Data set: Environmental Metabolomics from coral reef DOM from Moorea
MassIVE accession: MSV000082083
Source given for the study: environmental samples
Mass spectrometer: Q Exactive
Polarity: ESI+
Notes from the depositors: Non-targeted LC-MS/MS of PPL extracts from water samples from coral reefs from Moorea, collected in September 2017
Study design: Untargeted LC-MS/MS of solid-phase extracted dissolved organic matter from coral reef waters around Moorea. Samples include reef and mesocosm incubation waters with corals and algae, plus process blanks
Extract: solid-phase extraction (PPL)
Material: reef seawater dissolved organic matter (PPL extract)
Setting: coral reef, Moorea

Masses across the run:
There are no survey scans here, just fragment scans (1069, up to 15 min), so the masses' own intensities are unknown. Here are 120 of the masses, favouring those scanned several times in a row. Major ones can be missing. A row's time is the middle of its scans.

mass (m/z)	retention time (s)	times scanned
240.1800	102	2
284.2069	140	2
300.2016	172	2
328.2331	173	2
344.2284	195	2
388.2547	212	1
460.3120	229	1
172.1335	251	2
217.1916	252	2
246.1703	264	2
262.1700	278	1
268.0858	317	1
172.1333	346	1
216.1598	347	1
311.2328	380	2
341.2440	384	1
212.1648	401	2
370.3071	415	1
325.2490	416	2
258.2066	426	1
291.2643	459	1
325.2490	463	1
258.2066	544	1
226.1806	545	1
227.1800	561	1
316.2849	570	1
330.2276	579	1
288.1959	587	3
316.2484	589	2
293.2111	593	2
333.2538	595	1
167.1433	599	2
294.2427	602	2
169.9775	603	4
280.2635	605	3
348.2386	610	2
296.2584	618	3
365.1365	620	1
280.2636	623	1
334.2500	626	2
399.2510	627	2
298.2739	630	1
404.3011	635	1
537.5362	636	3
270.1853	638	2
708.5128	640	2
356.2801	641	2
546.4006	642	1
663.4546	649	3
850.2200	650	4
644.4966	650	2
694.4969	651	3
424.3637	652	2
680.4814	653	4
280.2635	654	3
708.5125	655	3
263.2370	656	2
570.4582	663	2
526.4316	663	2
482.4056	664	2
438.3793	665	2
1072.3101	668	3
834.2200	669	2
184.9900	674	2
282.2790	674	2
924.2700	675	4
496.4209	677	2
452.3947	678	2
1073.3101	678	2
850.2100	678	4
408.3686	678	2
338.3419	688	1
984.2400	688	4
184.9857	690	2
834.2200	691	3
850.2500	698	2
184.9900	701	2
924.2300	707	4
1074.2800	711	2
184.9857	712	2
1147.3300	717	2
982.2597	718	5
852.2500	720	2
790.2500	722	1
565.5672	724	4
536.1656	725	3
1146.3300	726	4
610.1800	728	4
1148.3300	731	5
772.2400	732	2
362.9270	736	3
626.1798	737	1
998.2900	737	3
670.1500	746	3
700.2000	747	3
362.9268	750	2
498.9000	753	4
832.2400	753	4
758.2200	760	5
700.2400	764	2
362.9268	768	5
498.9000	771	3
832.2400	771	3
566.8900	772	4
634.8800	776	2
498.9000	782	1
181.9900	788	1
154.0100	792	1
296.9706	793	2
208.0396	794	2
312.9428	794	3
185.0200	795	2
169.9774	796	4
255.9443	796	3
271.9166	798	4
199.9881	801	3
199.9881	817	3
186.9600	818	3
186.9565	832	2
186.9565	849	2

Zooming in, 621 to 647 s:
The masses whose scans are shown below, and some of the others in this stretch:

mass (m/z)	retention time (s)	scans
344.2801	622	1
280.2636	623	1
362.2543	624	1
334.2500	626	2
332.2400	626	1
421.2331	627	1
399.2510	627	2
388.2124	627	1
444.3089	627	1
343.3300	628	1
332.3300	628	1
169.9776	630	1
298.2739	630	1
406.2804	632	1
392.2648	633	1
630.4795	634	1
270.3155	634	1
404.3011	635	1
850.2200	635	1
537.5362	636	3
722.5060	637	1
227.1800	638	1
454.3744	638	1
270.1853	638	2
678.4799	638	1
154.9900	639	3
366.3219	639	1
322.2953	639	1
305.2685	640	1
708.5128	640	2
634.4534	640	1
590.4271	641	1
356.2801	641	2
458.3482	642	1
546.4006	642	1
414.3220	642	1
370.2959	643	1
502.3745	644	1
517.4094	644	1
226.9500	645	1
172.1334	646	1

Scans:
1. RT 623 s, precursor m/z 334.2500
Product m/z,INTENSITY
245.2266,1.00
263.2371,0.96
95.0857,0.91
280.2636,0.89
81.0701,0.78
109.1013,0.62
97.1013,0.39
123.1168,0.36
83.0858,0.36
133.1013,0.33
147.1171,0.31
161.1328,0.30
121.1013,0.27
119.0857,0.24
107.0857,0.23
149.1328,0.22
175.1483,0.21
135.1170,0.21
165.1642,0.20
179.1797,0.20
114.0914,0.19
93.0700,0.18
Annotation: Small ions: 165.1642 C12H21+, 161.1328 C12H17+, 149.1328 C11H17+, 147.1171 C11H15+, 135.1170 C10H15+, 133.1013 C10H13+, 123.1168 C9H15+, 121.1013 C9H13+, 119.0857 C9H11+, 114.0914 C6H12NO+, 109.1013 C8H13+, 107.0857 C8H11+, 97.1013 C7H13+, 95.0857 C7H11+, 93.0700 C7H9+, 83.0858 C6H11+, 81.0701 C6H9+. Candidate ion formulas, none certain: C19H32N3O2+, score 0.19. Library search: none.

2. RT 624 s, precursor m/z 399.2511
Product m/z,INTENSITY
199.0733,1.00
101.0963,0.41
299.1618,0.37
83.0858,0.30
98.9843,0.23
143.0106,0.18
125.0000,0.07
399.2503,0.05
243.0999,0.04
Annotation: Neutral formula C18H39O7P ([M+H]+); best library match Tri(butoxyethyl)phosphate, SMILES CCCCOCCOP(=O)(OCCOCCCC)OCCOCCCC. (Organic phosphoric acids and derivatives).
Peak formulas, by exact mass: 399.2503: C18H40O7P+ (precursor) | 299.1618: C12H28O6P+ from *OP(=O)(OCCOCCCC)OCCOCCCC | 243.0999: C8H20O6P+ | 199.0733: C6H16O5P+ | 143.0106: C2H8O5P+ | 125.0000: C2H6O4P+ | 101.0963: C6H13O+ from *CCOCCCC | 98.9843: H4O4P+ | 83.0858: C6H11+

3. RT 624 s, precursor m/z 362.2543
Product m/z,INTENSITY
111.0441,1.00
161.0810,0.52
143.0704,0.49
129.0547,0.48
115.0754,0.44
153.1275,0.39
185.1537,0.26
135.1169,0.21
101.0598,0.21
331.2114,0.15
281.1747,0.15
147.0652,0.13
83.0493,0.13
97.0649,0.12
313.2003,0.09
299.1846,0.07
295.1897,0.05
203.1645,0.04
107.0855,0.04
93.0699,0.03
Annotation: Composition C18H36NO6+; not identified further. Confidence 1.00. Class: Fatty Acyls.
Peak formulas, by exact mass: 331.2114: C17H31O6+ (loss of CH5N) | 313.2003: C17H29O5+ | 299.1846: C16H27O5+ | 295.1897: C17H27O4+ | 281.1747: C16H25O4+ | 203.1645: C11H23O3+ | 185.1537: C11H21O2+ | 161.0810: C7H13O4+ | 153.1275: C10H17O+ | 147.0652: C6H11O4+ | 143.0704: C7H11O3+ | 135.1169: C10H15+ | 129.0547: C6H9O3+ | 115.0754: C6H11O2+ | 111.0441: C6H7O2+ | 107.0855: C8H11+ | 101.0598: C5H9O2+ | 97.0649: C6H9O+ | 83.0493: C5H7O+

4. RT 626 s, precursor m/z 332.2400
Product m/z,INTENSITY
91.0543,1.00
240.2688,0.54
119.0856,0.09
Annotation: Small ions: 119.0856 C9H11+, 91.0543 C7H7+. Often a marker: 91.0543 (benzyl or tropylium); isomers are possible. Candidate ion formulas, none certain: C21H34NS+, score 0.46. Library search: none.

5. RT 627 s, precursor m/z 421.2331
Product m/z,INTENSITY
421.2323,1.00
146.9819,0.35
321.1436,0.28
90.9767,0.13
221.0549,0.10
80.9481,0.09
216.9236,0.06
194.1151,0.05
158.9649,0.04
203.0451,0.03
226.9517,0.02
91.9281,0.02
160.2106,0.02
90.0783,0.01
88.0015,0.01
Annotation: Appears at about the same time as scan 2, and together they fit one molecule, C18H39O7P, as [M+H]+ there and [M+Na]+ here. The ion is then C18H39NaO7P+.
Peak formulas, by exact mass: 421.2323: C18H39NaO7P+ (precursor) | 321.1436: C12H27NaO6P+ | 221.0549: C6H15NaO5P+ | 203.0451: C6H13NaO4P+ | 146.9819: C2H5NaO4P+
Structure candidates for C18H39O7P [M+Na]+, most likely first: 0.16 Tri(butoxyethyl)phosphate, CCCCOCCOP(=O)(OCCOCCCC)OCCOCCCC | 0.84 something else

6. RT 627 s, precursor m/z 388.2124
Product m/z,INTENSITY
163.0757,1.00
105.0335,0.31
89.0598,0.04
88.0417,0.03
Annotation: Ion formula probably C22H30NO5+. Confidence 0.90.
Peak formulas, by exact mass: 163.0757: C10H11O2+ | 105.0335: C7H5O+

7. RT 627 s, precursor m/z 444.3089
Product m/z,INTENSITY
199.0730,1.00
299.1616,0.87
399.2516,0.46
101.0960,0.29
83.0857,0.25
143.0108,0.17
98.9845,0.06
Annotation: Likely formula C20H43O7P ([M+NH4]+, ion C20H47NO7P+). Confidence 0.84.
Peak formulas, by exact mass: 399.2516: C18H40O7P+ (loss of C2H7N) | 299.1616: C12H28O6P+ | 199.0730: C6H16O5P+ | 143.0108: C2H8O5P+ | 101.0960: C6H13O+ | 98.9845: H4O4P+ | 83.0857: C6H11+
Structure candidates for C20H43O7P [M+NH4]+, most likely first: 0.10 CCCCCCOCCOP(=O)(OCCOCCCC)OCCOCCCC (in silico) | 0.90 something else

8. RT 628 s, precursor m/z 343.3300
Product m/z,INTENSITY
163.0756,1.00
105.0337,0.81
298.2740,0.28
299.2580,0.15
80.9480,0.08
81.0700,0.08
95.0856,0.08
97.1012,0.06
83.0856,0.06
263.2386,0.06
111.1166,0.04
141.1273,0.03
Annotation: Small ions: 97.1012 C7H13+, 95.0856 C7H11+, 83.0856 C6H11+, 81.0700 C6H9+. Formula: undetermined. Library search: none.

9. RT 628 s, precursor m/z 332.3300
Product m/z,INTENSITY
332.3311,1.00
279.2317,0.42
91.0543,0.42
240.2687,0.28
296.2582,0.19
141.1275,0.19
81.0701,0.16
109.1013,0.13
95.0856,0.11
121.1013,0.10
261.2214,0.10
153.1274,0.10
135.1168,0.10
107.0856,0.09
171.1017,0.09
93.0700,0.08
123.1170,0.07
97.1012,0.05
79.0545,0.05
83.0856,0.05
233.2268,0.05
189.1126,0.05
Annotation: Composition C23H42N+; not identified further. Confidence 1.00. Class: Benzene and substituted derivatives.
Peak formulas, by exact mass: 332.3311: C23H42N+ (precursor) | 240.2687: C16H34N+ (loss of C7H8) | 233.2268: C17H29+ (loss of C6H13N) | 135.1168: C10H15+ | 123.1170: C9H15+ | 121.1013: C9H13+ | 109.1013: C8H13+ | 107.0856: C8H11+ | 97.1012: C7H13+ | 95.0856: C7H11+ | 93.0700: C7H9+ | 91.0543: C7H7+ | 83.0856: C6H11+ | 81.0701: C6H9+ | 79.0545: C6H7+

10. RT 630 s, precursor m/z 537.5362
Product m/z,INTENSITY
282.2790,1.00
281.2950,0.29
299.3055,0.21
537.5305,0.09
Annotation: Tentatively N-[2-(hexadecanoylamino)ethyl]hexadecanamide, CCCCCCCCCCCCCCCC(=O)NCCNC(=O)CCCCCCCCCCCCCCC or a related isomer (C34H68N2O2, [M+H]+). Confidence 0.51. Class: Fatty Acyls.
Peak formulas, by exact mass: 537.5305: C34H69N2O2+ (precursor) | 299.3055: C18H39N2O+ | 282.2790: C18H36NO+ | 281.2950: C18H37N2+
Structure candidates for C34H68N2O2 [M+H]+, most likely first: 0.42 N-[2-(hexadecanoylamino)ethyl]hexadecanamide, CCCCCCCCCCCCCCCC(=O)NCCNC(=O)CCCCCCCCCCCCCCC | 0.04 2-hexyl-N-[2-(2-hexyldecanoylamino)ethyl]decanamide, CCCCCCCCC(CCCCCC)C(=O)NCCNC(=O)C(CCCCCC)CCCCCCCC | 0.54 something else

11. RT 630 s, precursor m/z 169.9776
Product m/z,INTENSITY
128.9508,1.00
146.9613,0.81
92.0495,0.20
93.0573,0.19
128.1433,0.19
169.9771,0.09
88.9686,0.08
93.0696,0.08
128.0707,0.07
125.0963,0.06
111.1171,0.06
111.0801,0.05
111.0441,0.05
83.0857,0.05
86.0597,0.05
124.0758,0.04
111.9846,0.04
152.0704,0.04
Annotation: Likely inorganic or metal-containing ion. Confidence 0.80.

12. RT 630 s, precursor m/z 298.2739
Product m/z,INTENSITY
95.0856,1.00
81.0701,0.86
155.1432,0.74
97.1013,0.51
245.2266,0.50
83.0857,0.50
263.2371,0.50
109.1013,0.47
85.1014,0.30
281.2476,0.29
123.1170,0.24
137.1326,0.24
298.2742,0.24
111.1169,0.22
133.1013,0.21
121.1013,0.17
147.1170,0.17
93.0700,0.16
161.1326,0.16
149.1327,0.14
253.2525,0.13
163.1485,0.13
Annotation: Composition C18H36NO2+; not identified further. Confidence 1.00. Class: Fatty Acyls.
Peak formulas, by exact mass: 298.2742: C18H36NO2+ (precursor) | 281.2476: C18H33O2+ (loss of NH3) | 263.2371: C18H31O+ (loss of H2O + NH3) | 253.2525: C17H33O+ (loss of CH3NO) | 245.2266: C18H29+ (loss of 2 H2O + NH3) | 163.1485: C12H19+ | 161.1326: C12H17+ | 155.1432: C10H19O+ | 149.1327: C11H17+ | 147.1170: C11H15+ | 137.1326: C10H17+ | 133.1013: C10H13+ | 123.1170: C9H15+ | 121.1013: C9H13+ | 111.1169: C8H15+ | 109.1013: C8H13+ | 97.1013: C7H13+ | 95.0856: C7H11+ | 93.0700: C7H9+ | 85.1014: C6H13+ | 83.0857: C6H11+ | 81.0701: C6H9+

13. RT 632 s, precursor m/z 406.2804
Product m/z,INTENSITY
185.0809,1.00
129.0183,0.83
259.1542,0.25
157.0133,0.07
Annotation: Likely formula C20H36O7 ([M+NH4]+, ion C20H40NO7+). Confidence 0.99. Class: Carboxylic acids and derivatives.
Peak formulas, by exact mass: 259.1542: C13H23O5+ | 185.0809: C9H13O4+ | 157.0133: C6H5O5+ | 129.0183: C5H5O4+
Structure candidates for C20H36O7 [M+NH4]+, most likely first: 0.28 CCCCCCOC(=O)C(O)(CC(=O)OCCCC)CC(=O)OCCCC | 0.15 CCCCCCOC(=O)CC(O)(CC(=O)OCCCC)C(=O)OCCCC (in silico) | 0.04 tributyl 2-ethoxypropane-1,2,3-tricarboxylate, CCCCOC(=O)CC(CC(=O)OCCCC)(OCC)C(=O)OCCCC | 0.53 something else

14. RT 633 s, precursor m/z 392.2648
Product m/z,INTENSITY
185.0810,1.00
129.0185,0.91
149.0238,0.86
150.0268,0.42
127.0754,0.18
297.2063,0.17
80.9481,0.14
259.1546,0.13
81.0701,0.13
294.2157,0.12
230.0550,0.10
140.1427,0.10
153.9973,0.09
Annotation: Ion formula probably C19H38NO7+. Confidence 0.51.
Peak formulas, by exact mass: 297.2063: C17H29O4+ | 259.1546: C13H23O5+ | 185.0810: C9H13O4+ | 149.0238: C8H5O3+ | 129.0185: C5H5O4+ | 127.0754: C7H11O2+ | 81.0701: C6H9+
Structure candidates for C19H34O7 [M+NH4]+, most likely first: 0.11 2-hydroxy-2-(2-oxo-2-tridecoxyethyl)butanedioic acid, CCCCCCCCCCCCCOC(=O)CC(O)(CC(=O)O)C(=O)O | 0.03 3-hydroxy-3-tridecoxycarbonylpentanedioic acid, CCCCCCCCCCCCCOC(=O)C(O)(CC(=O)O)CC(=O)O | 0.86 something else

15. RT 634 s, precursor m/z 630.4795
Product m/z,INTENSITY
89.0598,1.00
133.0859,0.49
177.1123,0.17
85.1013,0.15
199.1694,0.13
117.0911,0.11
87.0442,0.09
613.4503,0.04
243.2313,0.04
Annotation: Tentatively CCCCCCCCCCCOCCOCCOCCOCCOCCOCCOCCOCCOCCOCCO or a related isomer (C31H64O11, [M+NH4]+). Confidence 0.57. Class: Organooxygen compounds.
Peak formulas, by exact mass: 199.1694: C12H23O2+ | 177.1123: C8H17O4+ | 133.0859: C6H13O3+ | 117.0911: C6H13O2+ | 89.0598: C4H9O2+ | 87.0442: C4H7O2+ | 85.1013: C6H13+

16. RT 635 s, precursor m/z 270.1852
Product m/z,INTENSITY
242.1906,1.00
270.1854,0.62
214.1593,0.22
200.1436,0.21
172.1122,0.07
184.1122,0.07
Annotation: Likely formula C18H23NO ([M+H]+, ion C18H24NO+). Confidence 0.81.
Peak formulas, by exact mass: 270.1854: C18H24NO+ (precursor) | 242.1906: C17H24N+ (loss of CO) | 214.1593: C15H20N+ (loss of C3H4O) | 200.1436: C14H18N+ (loss of C4H6O) | 184.1122: C13H14N+ (loss of C5H10O) | 172.1122: C12H14N+ (loss of C6H10O)

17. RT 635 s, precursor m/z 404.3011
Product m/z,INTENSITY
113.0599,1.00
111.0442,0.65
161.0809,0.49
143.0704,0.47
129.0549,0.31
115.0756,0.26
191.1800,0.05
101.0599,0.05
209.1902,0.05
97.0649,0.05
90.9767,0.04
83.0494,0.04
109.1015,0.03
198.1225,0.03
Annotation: Composition C21H42NO6+; not identified further. Confidence 0.91.
Peak formulas, by exact mass: 209.1902: C14H25O+ | 191.1800: C14H23+ | 161.0809: C7H13O4+ | 143.0704: C7H11O3+ | 129.0549: C6H9O3+ | 115.0756: C6H11O2+ | 113.0599: C6H9O2+ | 111.0442: C6H7O2+ | 101.0599: C5H9O2+ | 97.0649: C6H9O+ | 83.0494: C5H7O+

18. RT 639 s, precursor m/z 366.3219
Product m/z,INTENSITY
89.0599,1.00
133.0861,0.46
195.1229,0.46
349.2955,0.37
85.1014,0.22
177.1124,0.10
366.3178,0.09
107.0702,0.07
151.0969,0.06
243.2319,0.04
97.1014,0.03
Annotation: Likely formula C19H40O5 ([M+NH4]+, ion C19H44NO5+). Confidence 0.99. Class: Organooxygen compounds.
Peak formulas, by exact mass: 366.3178: C19H44NO5+ (precursor) | 349.2955: C19H41O5+ (loss of NH3) | 195.1229: C8H19O5+ | 151.0969: C6H15O4+ | 107.0702: C4H11O3+ | 85.1014: C6H13+
Structure candidates for C19H40O5 [M+NH4]+, most likely first: 0.49 2-[2-[2-(2-undecoxyethoxy)ethoxy]ethoxy]ethanol, CCCCCCCCCCCOCCOCCOCCOCCO | 0.51 something else

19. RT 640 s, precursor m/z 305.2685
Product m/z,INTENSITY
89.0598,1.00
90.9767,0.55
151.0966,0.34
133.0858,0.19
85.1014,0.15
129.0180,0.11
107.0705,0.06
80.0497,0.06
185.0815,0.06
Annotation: Tentatively 2-[2-(2-undecoxyethoxy)ethoxy]ethanol, CCCCCCCCCCCOCCOCCOCCO or a related isomer (C17H36O4, [M+H]+). Confidence 0.62. Class: Organooxygen compounds.
Peak formulas, by exact mass: 151.0966: C6H15O4+ | 107.0705: C4H11O3+ | 85.1014: C6H13+

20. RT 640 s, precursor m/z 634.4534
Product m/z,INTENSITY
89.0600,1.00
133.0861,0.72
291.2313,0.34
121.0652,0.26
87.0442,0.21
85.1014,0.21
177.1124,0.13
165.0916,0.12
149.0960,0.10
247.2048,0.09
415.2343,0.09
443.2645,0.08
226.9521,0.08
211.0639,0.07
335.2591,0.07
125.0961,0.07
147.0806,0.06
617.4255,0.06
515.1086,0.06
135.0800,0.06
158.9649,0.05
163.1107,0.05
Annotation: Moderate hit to Nonoxynol-9, CCCCCCCCCc1ccc(OCCOCCOCCOCCOCCOCCOCCOCCOCCO)cc1; C33H60O10 as [M+NH4]+. The formula is firmer than the structure. Belongs to Benzenoids / Phenol ethers.
Peak formulas, by exact mass: 617.4255: C33H61O10+ (loss of NH3) | 335.2591: C21H35O3+ | 291.2313: C19H31O2+ | 247.2048: C17H27O+ | 177.1124: C8H17O4+ | 165.0916: C10H13O2+ | 149.0960: C10H13O+ | 147.0806: C10H11O+ | 135.0800: C9H11O+ | 133.0861: C6H13O3+ | 121.0652: C8H9O+ | 89.0600: C4H9O2+ | 87.0442: C4H7O2+ | 85.1014: C6H13+

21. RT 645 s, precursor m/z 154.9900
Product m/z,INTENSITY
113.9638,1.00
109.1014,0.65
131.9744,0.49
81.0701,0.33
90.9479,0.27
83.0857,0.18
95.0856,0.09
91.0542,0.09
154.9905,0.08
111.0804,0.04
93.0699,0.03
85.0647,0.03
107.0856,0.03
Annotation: Reads as iron adduct ion (FeC4H7N2O+). Confidence 0.92.

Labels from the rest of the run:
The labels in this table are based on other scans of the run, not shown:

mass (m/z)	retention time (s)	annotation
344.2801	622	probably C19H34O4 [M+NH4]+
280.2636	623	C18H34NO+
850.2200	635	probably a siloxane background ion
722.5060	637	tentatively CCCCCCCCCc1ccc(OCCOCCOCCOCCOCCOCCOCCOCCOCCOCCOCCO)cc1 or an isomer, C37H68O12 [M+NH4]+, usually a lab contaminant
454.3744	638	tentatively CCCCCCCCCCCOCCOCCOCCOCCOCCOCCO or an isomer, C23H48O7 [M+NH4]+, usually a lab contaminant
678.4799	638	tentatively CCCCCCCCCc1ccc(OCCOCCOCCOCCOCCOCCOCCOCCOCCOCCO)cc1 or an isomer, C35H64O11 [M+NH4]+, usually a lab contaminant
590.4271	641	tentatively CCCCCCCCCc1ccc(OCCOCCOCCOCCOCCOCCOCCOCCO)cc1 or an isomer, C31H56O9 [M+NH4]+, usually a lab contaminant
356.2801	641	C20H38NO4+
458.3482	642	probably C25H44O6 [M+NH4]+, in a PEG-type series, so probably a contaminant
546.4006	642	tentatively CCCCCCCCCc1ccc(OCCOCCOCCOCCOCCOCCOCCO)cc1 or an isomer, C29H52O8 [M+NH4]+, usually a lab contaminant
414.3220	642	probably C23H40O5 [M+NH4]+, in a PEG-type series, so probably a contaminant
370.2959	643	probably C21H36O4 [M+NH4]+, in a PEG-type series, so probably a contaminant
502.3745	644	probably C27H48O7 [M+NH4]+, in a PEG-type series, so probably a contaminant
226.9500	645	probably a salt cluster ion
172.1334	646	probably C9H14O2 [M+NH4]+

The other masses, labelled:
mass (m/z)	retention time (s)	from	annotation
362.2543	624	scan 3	C18H36NO6+
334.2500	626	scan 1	not assigned
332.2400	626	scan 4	not assigned
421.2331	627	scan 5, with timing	probably [M+Na]+ of the molecule that gives 399.2510 (putatively Tri(butoxyethyl)phosphate), usually a lab contaminant
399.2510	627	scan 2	putatively Tri(butoxyethyl)phosphate, C18H39O7P [M+H]+, usually a lab contaminant
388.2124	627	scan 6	tentatively C22H30NO5+
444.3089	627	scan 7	probably C20H43O7P [M+NH4]+
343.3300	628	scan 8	not assigned
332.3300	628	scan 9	C23H42N+
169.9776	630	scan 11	probably an inorganic or metal-containing ion
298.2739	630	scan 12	C18H36NO2+
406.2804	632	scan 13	probably C20H36O7 [M+NH4]+
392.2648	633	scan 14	tentatively C19H38NO7+
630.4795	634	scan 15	tentatively CCCCCCCCCCCOCCOCCOCCOCCOCCOCCOCCOCCOCCOCCO or an isomer, C31H64O11 [M+NH4]+, usually a lab contaminant
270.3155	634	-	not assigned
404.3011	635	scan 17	C21H42NO6+
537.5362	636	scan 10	tentatively N-[2-(hexadecanoylamino)ethyl]hexadecanamide or an isomer, C34H68N2O2 [M+H]+, usually a lab contaminant
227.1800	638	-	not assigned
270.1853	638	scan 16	probably C18H23NO [M+H]+
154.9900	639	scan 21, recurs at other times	probably an iron adduct ion (perhaps background, or a peak's tail)
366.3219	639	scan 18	probably C19H40O5 [M+NH4]+
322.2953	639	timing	probably [M+NH4]+ of the molecule that gives 305.2685 (tentatively 2-[2-(2-undecoxyethoxy)ethoxy]ethanol or an isomer), usually a lab contaminant
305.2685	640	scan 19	tentatively 2-[2-(2-undecoxyethoxy)ethoxy]ethanol or an isomer, C17H36O4 [M+H]+, usually a lab contaminant
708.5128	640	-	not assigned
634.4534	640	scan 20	tentatively Nonoxynol-9 or an isomer, C33H60O10 [M+NH4]+, usually a lab contaminant
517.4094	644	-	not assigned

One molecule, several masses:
- At 627 s, 2 masses probably come from one molecule, putatively Tri(butoxyethyl)phosphate (C18H39O7P), usually a lab contaminant: 399.2510 [M+H]+ and 421.2331 [M+Na]+.
- At 640 s, 2 masses probably come from one molecule, tentatively 2-[2-(2-undecoxyethoxy)ethoxy]ethanol or an isomer (C17H36O4), usually a lab contaminant: 305.2685 [M+H]+ and 322.2953 [M+NH4]+.